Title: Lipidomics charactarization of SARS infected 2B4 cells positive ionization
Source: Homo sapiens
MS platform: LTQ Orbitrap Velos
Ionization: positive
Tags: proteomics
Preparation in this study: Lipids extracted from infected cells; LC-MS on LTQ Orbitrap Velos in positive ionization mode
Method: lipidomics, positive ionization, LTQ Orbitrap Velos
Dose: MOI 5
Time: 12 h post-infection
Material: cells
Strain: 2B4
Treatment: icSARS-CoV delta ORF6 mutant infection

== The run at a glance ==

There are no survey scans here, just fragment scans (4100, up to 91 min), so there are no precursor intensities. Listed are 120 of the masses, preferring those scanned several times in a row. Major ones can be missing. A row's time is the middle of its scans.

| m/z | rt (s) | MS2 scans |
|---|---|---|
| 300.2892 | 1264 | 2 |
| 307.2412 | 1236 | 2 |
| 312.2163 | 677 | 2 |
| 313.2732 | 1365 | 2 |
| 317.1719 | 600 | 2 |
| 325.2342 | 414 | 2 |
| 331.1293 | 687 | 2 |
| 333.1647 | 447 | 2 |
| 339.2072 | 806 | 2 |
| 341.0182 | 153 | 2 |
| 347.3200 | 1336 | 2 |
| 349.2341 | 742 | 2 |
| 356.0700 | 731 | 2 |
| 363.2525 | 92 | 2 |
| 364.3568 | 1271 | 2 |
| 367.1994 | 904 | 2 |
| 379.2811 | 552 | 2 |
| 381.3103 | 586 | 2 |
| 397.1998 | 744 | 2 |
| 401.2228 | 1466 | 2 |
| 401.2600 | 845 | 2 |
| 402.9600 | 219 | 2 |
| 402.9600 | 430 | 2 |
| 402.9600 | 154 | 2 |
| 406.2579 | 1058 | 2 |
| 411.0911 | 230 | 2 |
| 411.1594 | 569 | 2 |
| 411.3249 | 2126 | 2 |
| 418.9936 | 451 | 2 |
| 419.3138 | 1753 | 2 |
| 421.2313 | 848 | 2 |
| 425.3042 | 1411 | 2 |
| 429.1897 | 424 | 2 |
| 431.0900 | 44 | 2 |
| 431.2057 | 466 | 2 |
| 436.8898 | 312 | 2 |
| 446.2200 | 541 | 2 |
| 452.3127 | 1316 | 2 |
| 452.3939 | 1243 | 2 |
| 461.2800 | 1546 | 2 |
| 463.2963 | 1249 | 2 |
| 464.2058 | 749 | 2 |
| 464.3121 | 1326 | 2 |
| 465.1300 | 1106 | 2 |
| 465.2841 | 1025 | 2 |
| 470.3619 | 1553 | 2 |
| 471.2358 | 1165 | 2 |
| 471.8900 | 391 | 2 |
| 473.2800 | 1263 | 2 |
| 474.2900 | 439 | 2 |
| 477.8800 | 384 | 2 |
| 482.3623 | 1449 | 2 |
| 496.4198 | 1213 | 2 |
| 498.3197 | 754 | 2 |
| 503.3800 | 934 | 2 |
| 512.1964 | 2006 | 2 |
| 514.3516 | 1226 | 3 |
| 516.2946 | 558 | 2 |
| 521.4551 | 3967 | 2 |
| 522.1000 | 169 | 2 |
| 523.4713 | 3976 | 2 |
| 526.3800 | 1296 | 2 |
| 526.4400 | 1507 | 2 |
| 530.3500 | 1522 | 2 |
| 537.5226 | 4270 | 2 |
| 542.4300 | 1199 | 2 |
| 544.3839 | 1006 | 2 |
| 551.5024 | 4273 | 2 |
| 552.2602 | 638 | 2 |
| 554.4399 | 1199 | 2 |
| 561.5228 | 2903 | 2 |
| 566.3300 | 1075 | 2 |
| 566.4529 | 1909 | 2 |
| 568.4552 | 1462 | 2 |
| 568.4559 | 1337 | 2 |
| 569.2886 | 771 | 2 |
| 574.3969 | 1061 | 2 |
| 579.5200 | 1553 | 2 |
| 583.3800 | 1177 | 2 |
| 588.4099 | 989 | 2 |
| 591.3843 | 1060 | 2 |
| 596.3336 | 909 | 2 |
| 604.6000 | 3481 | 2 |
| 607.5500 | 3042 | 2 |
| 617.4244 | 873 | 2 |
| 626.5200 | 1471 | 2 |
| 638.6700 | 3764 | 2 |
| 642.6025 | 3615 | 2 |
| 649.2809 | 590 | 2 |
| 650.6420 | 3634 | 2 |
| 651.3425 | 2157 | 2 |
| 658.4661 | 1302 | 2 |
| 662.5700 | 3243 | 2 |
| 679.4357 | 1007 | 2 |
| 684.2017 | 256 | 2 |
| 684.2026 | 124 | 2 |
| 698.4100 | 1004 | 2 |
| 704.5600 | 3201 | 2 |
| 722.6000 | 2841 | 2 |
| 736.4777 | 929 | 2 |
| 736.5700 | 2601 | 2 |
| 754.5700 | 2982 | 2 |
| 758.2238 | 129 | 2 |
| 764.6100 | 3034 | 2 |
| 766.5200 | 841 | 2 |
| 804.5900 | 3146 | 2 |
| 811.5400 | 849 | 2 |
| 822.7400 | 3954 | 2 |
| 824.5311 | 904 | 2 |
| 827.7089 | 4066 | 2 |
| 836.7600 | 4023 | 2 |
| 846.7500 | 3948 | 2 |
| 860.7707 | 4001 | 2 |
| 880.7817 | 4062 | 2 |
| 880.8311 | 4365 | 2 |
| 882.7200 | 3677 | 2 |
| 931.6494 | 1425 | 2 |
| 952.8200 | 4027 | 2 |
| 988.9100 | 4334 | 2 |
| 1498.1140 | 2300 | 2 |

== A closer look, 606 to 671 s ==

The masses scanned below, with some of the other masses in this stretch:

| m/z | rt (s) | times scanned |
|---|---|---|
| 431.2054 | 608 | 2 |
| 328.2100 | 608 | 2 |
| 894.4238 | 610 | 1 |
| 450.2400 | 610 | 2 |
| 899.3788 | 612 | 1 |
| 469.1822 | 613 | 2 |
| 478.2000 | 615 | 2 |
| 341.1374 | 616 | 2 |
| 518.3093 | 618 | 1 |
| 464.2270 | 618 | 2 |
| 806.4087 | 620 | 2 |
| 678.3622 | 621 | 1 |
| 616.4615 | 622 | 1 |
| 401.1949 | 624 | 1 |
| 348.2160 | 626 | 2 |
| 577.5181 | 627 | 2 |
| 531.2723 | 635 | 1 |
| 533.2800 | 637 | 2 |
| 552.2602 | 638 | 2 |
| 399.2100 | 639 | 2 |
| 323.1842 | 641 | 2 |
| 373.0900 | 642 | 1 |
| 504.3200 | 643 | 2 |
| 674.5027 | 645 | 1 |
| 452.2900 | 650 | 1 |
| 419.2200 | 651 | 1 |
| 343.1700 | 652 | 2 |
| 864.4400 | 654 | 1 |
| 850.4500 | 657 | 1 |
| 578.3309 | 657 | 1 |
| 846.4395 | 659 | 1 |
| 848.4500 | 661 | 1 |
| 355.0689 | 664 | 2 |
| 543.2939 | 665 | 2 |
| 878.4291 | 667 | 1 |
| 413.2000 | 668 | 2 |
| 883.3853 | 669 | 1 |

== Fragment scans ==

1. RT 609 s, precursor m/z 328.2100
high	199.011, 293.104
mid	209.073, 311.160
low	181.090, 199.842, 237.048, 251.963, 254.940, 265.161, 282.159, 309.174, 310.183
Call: Ion formula probably C17H30NO5+. A better scan would help confirm this. Much of the strong signal is not assigned to this ion.

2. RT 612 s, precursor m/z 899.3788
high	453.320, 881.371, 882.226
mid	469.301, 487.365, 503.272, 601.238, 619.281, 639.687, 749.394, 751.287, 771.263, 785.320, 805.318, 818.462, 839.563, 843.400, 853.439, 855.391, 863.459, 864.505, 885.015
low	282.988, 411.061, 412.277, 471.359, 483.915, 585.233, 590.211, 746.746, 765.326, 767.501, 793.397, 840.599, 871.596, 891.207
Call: Precursor loses H2O to 881.371, CO2 to 855.391.

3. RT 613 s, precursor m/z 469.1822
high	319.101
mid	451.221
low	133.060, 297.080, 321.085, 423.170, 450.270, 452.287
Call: Ion formula probably C24H30NaO8+. A better scan would help confirm this. Much of the strong signal is not assigned to this ion.

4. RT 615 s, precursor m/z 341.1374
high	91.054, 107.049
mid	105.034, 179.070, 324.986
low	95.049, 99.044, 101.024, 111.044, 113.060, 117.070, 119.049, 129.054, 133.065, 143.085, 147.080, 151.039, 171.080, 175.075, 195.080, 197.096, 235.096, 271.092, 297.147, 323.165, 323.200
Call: C20H21O5+; most likely C20H20O5 as [M+H]+. No structure assigned. (p = 0.98).
Annotated peaks:
m/z 197.096 C14H13O+
m/z 179.070 C10H11O3+
m/z 175.075 C11H11O2+
m/z 171.080 C12H11O+
m/z 129.054 C6H9O3+
m/z 111.044 C6H7O2+
m/z 107.049 C7H7O+
m/z 105.034 C7H5O+
m/z 99.044 C5H7O2+
m/z 95.049 C6H7O+
m/z 91.054 C7H7+

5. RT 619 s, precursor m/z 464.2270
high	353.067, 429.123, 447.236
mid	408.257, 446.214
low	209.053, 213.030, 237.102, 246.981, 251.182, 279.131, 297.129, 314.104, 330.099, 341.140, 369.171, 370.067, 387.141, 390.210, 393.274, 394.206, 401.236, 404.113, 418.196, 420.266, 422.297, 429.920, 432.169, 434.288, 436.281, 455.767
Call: Ion formula probably C24H34NO8+. Another ion of the same compound would help confirm this. Much of the strong signal is not assigned to this ion.

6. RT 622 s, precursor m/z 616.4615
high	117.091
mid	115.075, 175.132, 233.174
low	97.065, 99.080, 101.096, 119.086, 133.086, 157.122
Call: PPG (10), CC(O)COC(C)COC(C)COC(C)COC(C)COC(C)COC(C)COC(C)COC(C)COC(C)CO or a close isomer (C30H62O11, [M+NH4]+). (p = 0.94). Likely class: Organooxygen compounds.
Annotated peaks:
m/z 233.174 C12H25O4+
m/z 175.132 C9H19O3+
m/z 157.122 C9H17O2+
m/z 117.091 C6H13O2+
m/z 115.075 C6H11O2+
Possible structures for C30H62O11 [M+NH4]+ (probability):
PPG (10), CC(O)COC(C)COC(C)COC(C)COC(C)COC(C)COC(C)COC(C)COC(C)COC(C)CO, p=47%
CC(O)COC(C)COC(C)COC(C)COC(C)COCC(C)OCC(C)OCC(C)OCC(C)OCC(C)O, p=10%
something else, p=43%

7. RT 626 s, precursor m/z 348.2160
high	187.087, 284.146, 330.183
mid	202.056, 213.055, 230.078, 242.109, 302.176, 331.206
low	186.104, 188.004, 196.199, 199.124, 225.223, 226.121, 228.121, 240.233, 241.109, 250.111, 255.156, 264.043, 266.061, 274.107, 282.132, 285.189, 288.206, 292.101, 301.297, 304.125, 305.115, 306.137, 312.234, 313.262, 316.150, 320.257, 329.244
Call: Ion formula probably C20H30NO4+. Much of the strong signal is not assigned to this ion.

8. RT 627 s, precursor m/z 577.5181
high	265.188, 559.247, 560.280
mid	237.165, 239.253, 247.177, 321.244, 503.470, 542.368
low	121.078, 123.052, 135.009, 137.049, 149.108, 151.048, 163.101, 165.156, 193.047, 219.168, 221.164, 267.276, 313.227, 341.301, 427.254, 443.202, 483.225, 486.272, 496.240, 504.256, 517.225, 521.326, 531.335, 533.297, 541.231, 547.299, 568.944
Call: Composition C37H69O4+; not identified further. A better scan would help confirm this. Much of the strong signal is not assigned to this ion.

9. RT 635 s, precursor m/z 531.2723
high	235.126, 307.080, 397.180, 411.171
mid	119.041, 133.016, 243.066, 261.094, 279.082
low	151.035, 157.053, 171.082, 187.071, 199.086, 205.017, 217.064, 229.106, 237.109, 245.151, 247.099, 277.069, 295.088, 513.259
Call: Ion formula probably C33H39O6+. Another ion of the same compound would help confirm this. Much of the strong signal is not assigned to this ion.

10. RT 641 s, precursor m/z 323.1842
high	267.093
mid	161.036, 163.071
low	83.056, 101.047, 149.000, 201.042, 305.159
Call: Ion formula probably C18H27O5+. A better scan would help confirm this. Much of the strong signal is not assigned to this ion.

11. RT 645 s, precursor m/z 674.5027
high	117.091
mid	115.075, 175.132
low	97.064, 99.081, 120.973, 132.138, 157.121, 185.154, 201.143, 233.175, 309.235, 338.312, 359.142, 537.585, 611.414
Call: Tentatively PPG (11), CC(O)COC(C)COC(C)COC(C)COC(C)COC(C)COC(C)COC(C)COC(C)COC(C)COC(C)CO (C33H68O12, [M+NH4]+). (p = 0.70). Likely class: Organooxygen compounds.
Annotated peaks:
m/z 233.175 C12H25O4+
m/z 185.154 C11H21O2+
m/z 175.132 C9H19O3+
m/z 157.121 C9H17O2+
m/z 117.091 C6H13O2+
m/z 115.075 C6H11O2+
m/z 99.081 C6H11O+
Possible structures for C33H68O12 [M+NH4]+ (probability):
PPG (11), CC(O)COC(C)COC(C)COC(C)COC(C)COC(C)COC(C)COC(C)COC(C)COC(C)COC(C)CO, p=70%
something else, p=30%

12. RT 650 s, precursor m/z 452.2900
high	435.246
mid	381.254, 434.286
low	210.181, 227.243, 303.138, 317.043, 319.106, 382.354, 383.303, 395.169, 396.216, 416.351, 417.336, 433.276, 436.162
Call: Ion formula probably C27H38N3O3+. A better scan would help confirm this. Much of the strong signal is not assigned to this ion.

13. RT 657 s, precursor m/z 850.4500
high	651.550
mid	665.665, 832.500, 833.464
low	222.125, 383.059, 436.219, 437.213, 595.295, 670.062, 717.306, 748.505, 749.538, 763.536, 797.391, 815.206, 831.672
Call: Ion formula probably C42H69NNaO15+. A better scan would help confirm this. Much of the strong signal is not assigned to this ion.

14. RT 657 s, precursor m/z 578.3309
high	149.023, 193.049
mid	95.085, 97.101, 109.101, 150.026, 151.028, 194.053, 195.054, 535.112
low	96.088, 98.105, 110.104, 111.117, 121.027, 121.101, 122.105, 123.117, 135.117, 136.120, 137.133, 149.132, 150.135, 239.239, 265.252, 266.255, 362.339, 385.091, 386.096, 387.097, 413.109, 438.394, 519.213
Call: Fragments with one fitting formula: 135.117 C10H15+, 123.117 C9H15+, 121.101 C9H13+, 109.101 C8H13+, 97.101 C7H13+, 95.085 C7H11+.

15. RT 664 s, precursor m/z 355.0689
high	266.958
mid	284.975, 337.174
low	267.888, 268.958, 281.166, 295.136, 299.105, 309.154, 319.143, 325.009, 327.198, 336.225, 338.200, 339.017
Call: Reads as siloxane background ion. A better scan would help confirm this. (p = 0.93)

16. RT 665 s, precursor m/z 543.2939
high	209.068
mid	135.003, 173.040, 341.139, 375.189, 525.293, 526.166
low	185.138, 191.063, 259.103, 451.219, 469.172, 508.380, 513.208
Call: Ion formula probably C31H43O8+. A better scan would help confirm this. Much of the strong signal is not assigned to this ion.

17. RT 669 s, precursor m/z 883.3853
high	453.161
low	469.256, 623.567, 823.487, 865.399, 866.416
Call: Ion formula probably C48H49F2N10O5+. A better scan would help confirm this. (p = 0.69).
Possible structures for C48H48F2N10O5 [M+H]+ (probability):
Orforglipron, Cc1cc(-n2nc3c(c2-n2ccn(-c4ccc5c(cnn5C)c4F)c2=O)C(C)N(C(=O)c2cc4cc(C5CCOC(C)(C)C5)ccc4n2C2(c4noc(=O)[nH]4)CC2C)CC3)cc(C)c1F, p=14%
something else, p=86%

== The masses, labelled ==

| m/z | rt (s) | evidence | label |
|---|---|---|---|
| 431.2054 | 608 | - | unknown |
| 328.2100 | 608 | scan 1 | tentatively C17H30NO5+ (the spectrum may be mixed) |
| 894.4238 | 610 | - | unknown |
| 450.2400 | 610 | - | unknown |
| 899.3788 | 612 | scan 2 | unknown |
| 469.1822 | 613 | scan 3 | tentatively C24H30NaO8+ (the spectrum may be mixed) |
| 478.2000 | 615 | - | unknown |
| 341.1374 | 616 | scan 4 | probably C20H20O5 [M+H]+ |
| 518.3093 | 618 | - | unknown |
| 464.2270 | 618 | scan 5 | tentatively C24H34NO8+ (the spectrum may be mixed) |
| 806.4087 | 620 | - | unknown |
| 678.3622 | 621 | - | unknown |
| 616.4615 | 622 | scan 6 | PPG (10) or an isomer, C30H62O11 [M+NH4]+, usually a lab contaminant |
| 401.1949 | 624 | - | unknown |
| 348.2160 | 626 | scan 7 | tentatively C20H30NO4+ (the spectrum may be mixed) |
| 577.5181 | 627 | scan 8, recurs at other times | probably C37H69O4+ (the spectrum may be mixed) (perhaps background, or a peak's tail) |
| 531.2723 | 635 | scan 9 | tentatively C33H39O6+ (the spectrum may be mixed) |
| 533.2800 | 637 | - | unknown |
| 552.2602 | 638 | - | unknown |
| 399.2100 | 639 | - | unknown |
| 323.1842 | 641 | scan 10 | tentatively C18H27O5+ (the spectrum may be mixed) |
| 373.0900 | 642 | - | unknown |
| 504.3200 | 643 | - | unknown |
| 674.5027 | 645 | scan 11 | tentatively PPG (11), C33H68O12 [M+NH4]+, usually a lab contaminant |
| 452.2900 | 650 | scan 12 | tentatively C27H38N3O3+ (the spectrum may be mixed) |
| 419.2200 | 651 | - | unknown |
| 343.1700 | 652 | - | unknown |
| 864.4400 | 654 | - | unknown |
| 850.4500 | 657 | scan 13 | tentatively C42H69NNaO15+ (the spectrum may be mixed) |
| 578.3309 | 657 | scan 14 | unknown |
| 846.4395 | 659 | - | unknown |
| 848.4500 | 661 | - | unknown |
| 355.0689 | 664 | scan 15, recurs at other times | probably a siloxane background ion (perhaps background, or a peak's tail) |
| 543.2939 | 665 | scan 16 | tentatively C31H43O8+ (the spectrum may be mixed) |
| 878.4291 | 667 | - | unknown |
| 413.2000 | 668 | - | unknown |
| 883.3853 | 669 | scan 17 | tentatively C48H49F2N10O5+ |